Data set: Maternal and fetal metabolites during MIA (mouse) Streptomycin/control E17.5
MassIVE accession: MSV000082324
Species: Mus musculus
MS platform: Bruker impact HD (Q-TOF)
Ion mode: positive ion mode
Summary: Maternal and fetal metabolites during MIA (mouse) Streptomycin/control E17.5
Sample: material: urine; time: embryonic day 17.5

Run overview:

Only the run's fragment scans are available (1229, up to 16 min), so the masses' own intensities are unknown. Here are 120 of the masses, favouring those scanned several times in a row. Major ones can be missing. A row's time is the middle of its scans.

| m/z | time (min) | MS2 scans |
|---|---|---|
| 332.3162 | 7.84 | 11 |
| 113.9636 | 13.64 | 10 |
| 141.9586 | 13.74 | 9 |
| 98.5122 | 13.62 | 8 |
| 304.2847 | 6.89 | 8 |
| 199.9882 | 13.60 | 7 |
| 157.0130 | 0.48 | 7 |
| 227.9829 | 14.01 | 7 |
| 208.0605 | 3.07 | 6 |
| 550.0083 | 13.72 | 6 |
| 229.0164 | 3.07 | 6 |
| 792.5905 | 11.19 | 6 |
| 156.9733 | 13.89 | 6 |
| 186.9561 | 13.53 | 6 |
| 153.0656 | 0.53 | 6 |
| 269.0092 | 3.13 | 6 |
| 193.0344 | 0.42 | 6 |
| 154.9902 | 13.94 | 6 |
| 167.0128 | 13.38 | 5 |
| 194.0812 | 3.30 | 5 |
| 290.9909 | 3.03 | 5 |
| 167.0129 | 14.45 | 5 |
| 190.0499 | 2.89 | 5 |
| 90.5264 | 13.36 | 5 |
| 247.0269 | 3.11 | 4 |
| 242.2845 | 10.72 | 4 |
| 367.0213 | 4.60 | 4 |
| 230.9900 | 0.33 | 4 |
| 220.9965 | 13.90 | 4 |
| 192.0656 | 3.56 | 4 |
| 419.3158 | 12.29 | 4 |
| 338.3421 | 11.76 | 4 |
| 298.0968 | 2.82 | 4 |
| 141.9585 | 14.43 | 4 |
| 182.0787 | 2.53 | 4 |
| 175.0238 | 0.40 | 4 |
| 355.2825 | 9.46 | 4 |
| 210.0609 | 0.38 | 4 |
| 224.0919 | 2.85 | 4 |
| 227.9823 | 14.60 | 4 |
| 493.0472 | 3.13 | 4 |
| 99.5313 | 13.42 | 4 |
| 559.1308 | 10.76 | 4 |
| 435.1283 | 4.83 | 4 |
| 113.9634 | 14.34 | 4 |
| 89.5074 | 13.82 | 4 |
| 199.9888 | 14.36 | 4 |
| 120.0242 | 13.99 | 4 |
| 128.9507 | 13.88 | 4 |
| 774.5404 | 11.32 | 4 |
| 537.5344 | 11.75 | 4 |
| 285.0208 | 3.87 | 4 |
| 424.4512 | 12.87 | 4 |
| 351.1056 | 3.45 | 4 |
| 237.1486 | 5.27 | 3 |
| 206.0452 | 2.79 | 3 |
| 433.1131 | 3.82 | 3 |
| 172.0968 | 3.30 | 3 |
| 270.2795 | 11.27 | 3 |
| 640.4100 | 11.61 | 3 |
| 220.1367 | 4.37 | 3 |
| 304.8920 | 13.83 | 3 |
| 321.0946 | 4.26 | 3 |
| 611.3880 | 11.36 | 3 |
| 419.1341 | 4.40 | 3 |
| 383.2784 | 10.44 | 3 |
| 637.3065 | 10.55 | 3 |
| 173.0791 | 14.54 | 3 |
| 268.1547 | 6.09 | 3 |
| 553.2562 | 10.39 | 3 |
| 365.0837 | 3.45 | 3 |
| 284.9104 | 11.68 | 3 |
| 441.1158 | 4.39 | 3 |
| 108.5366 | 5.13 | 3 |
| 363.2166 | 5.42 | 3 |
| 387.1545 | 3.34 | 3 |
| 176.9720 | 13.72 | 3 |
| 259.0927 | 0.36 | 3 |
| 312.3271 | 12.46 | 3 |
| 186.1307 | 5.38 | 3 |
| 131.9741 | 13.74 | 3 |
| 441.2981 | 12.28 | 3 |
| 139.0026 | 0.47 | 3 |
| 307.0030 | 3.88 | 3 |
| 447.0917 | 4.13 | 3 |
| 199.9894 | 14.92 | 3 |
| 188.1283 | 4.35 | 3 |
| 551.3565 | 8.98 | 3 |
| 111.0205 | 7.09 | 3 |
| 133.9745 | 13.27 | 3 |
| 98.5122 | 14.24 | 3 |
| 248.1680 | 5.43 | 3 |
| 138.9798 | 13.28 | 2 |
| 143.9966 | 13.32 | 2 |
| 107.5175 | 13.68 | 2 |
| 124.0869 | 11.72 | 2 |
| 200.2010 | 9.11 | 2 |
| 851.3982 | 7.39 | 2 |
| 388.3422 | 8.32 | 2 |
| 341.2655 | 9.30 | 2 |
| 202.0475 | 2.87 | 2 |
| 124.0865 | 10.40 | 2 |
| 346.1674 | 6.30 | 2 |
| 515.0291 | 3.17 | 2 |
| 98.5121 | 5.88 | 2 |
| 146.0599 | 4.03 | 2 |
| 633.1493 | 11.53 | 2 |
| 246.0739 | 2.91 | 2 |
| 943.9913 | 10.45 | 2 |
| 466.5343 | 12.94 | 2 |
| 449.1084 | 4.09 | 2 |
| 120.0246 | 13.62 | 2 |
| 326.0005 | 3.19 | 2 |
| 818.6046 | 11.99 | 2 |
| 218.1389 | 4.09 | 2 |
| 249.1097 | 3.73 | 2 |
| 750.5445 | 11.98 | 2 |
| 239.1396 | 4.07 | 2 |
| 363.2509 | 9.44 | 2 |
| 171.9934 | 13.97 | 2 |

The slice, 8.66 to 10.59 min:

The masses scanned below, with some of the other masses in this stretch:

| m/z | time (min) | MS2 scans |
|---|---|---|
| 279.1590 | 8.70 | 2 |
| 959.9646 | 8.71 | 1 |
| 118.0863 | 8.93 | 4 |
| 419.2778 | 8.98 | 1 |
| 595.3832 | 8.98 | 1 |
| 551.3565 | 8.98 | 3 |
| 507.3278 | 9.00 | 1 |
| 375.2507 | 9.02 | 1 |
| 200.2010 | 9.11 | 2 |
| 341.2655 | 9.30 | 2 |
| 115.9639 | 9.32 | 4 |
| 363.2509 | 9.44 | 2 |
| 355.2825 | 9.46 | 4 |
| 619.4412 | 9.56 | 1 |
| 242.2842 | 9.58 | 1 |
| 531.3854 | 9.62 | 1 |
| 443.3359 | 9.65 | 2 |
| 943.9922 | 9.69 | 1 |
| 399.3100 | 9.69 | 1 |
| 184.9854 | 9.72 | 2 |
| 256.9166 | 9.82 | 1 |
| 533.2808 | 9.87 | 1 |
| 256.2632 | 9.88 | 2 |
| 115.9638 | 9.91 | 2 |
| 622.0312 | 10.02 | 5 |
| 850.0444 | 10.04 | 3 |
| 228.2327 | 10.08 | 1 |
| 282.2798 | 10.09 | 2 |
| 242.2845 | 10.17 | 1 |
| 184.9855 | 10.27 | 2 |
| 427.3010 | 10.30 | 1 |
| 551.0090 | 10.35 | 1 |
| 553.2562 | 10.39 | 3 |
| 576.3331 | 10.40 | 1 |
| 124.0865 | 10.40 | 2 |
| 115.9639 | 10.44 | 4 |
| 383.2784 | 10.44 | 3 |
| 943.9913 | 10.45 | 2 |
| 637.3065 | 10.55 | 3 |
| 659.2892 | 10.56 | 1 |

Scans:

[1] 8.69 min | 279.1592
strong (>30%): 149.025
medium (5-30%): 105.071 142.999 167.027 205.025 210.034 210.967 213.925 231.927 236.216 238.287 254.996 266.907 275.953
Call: C16H23O4+; most likely C16H22O4 as [M+H]+. No structure assigned. Some main peaks are unassigned, so the spectrum may be mixed.

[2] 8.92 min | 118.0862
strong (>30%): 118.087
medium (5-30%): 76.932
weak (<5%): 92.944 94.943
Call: Tentative composition C5H12NO2+.

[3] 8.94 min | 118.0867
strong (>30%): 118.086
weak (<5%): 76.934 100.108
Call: Tentative composition C5H12NO2+. A better scan would help confirm this.

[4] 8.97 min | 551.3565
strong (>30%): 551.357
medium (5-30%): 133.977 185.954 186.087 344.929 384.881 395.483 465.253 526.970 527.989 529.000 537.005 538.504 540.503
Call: Tentative composition C29H52NaO8+. This ion alone may not settle the call.

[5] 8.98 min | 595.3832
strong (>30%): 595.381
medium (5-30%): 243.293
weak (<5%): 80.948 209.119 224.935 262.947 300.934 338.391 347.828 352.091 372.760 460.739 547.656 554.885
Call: Tentative composition C31H56NaO9+. This ion alone may not settle the call.

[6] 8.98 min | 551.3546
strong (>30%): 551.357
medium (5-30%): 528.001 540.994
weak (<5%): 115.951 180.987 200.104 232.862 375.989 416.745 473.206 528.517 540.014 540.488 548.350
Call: Tentative composition C29H52NaO8+. This ion alone may not settle the call.

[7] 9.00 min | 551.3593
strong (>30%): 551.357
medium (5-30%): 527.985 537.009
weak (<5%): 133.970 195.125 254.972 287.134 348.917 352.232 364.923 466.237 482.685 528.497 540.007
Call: Tentative composition C29H52NaO8+. This ion alone may not settle the call.

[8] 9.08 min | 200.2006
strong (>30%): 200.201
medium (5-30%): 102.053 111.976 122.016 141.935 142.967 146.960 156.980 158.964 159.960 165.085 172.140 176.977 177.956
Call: Tentative composition C12H26NO+. A better scan would help confirm this. Some main peaks are unassigned, so the spectrum may be mixed.

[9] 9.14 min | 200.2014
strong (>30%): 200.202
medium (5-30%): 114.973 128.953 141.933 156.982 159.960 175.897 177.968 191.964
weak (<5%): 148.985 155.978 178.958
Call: Tentative composition C12H26NO+.

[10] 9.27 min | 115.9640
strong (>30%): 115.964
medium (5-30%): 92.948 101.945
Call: Likely inorganic or metal-containing ion. A better scan would help confirm this. Confidence 0.70.

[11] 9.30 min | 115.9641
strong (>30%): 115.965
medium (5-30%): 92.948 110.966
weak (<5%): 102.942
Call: Likely inorganic or metal-containing ion. A better scan would help confirm this. Confidence 0.75.

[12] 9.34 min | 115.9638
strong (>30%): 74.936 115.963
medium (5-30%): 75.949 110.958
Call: Likely inorganic or metal-containing ion. A better scan would help confirm this. Confidence 0.77.

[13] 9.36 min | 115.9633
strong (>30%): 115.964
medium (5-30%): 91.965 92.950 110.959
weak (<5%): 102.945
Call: Likely inorganic or metal-containing ion. A better scan would help confirm this. Confidence 0.76.

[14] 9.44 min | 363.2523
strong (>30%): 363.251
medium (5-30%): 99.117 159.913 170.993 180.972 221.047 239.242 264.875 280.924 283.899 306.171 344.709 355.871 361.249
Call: Tentative composition C22H35O4+. A better scan would help confirm this. Some main peaks are unassigned, so the spectrum may be mixed.

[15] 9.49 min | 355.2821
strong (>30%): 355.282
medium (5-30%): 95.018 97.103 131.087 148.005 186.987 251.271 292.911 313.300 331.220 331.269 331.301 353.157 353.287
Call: Tentative composition C21H39O4+. A better scan would help confirm this.

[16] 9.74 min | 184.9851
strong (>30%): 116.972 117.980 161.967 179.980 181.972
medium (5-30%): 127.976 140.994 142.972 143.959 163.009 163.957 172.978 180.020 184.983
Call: Likely inorganic or metal-containing ion. Confidence 0.80.

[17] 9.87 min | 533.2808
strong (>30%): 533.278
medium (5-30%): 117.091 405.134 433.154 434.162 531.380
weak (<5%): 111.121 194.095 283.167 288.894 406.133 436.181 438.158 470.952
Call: Likely 2-Anilino-3-methyl-6-(dibutylamino)fluoran, CCCCN(CCCC)c1ccc2c(c1)Oc1cc(C)c(Nc3ccccc3)cc1C21OC(=O)c2ccccc21 or a close isomer (C35H36N2O3, [M+H]+).

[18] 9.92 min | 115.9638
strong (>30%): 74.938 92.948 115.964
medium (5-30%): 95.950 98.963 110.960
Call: Likely inorganic or metal-containing ion. A better scan would help confirm this. Confidence 0.75.

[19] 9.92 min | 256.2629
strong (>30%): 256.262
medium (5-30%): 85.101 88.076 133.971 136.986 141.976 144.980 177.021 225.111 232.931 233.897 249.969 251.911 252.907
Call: No formula scored well. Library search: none.

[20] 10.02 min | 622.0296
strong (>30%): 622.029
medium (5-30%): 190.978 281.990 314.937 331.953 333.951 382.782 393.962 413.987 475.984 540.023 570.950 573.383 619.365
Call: No formula scored well. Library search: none.

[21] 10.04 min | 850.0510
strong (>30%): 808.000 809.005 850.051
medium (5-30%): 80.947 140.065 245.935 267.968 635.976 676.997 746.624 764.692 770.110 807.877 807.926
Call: Precursor loses C3H6 to 808.000. No formula scored well. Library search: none.

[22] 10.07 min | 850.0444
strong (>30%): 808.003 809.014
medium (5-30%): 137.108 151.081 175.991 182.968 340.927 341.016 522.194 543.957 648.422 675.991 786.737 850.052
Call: Precursor loses C3H6 to 808.003. No formula scored well. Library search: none.

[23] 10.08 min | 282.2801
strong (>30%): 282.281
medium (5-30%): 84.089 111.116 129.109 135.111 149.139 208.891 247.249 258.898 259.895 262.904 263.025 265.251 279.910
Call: Tentative composition C18H36NO+.

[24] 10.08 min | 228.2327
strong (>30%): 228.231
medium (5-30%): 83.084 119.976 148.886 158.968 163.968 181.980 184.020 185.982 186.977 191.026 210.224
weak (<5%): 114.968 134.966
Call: Tentative composition C14H30NO+. Possibly formed in the source.

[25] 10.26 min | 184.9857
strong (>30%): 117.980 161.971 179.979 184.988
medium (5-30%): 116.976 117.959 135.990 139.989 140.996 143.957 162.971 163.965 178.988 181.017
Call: Likely inorganic or metal-containing ion. Confidence 0.80.

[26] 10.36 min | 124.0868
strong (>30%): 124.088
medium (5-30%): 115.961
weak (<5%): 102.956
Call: Ion formula C6H10N3+; adduct and structure open. A better scan would help confirm this.

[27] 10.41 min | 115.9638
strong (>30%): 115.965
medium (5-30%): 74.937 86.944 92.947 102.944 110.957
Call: Likely inorganic or metal-containing ion. Confidence 0.80.

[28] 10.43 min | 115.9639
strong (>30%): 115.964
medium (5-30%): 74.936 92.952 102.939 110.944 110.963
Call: Likely inorganic or metal-containing ion. A better scan would help confirm this. Confidence 0.78.

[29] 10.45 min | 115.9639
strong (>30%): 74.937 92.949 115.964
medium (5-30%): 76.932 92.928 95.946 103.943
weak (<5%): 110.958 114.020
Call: Likely inorganic or metal-containing ion. Confidence 0.80.

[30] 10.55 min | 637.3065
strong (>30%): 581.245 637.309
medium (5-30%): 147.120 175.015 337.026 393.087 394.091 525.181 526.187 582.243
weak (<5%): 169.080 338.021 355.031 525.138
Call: Tentative composition C33H51O8P2+. Confidence 0.58.
Peaks:
- 175.015 = C6H8O4P+
- 393.087 = C15H23O8P2+
- 525.181 = C25H35O8P2+ (loss of C8H16)
- 581.245 = C29H43O8P2+ (loss of C4H8)
- 637.309 = precursor
Ranked candidates for C33H50O8P2 [M+H]+:
- CC(C)(C)c1ccc(OP2(=O)OCC3(CO2)COP(=O)(Oc2ccc(C(C)(C)C)cc2C(C)(C)C)OC3)c(C(C)(C)C)c1, p=0.29
- other, p=0.71

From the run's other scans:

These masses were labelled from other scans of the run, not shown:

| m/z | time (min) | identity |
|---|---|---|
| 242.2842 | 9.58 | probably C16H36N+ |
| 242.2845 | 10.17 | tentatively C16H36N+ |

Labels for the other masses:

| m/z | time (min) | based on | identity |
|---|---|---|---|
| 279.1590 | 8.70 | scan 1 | probably C16H22O4 [M+H]+ (the spectrum may be mixed) |
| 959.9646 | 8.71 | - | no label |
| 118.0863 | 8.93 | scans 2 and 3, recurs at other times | tentatively C5H12NO2+ (perhaps background, or a peak's tail) |
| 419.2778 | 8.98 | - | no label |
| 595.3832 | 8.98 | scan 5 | tentatively C31H56NaO9+ |
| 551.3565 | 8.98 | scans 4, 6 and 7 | tentatively C29H52NaO8+ |
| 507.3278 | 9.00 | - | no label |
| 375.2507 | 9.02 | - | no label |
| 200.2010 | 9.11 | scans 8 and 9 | tentatively C12H26NO+ (the spectrum may be mixed) |
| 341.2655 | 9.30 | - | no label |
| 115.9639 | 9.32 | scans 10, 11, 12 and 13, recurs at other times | probably an inorganic or metal-containing ion (perhaps background, or a peak's tail) |
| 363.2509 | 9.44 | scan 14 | tentatively C22H35O4+ (the spectrum may be mixed) |
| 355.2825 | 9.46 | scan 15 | tentatively C21H39O4+ |
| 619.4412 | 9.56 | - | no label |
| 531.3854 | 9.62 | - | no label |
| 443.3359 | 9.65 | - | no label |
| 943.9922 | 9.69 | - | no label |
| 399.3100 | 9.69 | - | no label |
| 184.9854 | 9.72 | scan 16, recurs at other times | probably an inorganic or metal-containing ion (perhaps background, or a peak's tail) |
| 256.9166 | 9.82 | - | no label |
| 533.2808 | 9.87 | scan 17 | likely 2-Anilino-3-methyl-6-(dibutylamino)fluoran or an isomer, C35H36N2O3 [M+H]+, usually a lab contaminant |
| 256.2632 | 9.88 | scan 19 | no label |
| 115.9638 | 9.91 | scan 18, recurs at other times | probably an inorganic or metal-containing ion (perhaps background, or a peak's tail) |
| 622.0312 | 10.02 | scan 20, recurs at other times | no label (perhaps background, or a peak's tail) |
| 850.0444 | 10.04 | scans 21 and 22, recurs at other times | no label (perhaps background, or a peak's tail) |
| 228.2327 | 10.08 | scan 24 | tentatively C14H30NO+ |
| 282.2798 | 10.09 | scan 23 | tentatively C18H36NO+ |
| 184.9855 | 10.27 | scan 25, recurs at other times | probably an inorganic or metal-containing ion (perhaps background, or a peak's tail) |
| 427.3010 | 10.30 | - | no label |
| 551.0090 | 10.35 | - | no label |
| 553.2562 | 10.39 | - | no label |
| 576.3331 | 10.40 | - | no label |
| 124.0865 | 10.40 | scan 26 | probably C6H10N3+ |
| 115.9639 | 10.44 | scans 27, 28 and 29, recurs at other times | probably an inorganic or metal-containing ion (perhaps background, or a peak's tail) |
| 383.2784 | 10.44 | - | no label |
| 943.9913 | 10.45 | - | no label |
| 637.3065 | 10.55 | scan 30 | tentatively C33H51O8P2+ |
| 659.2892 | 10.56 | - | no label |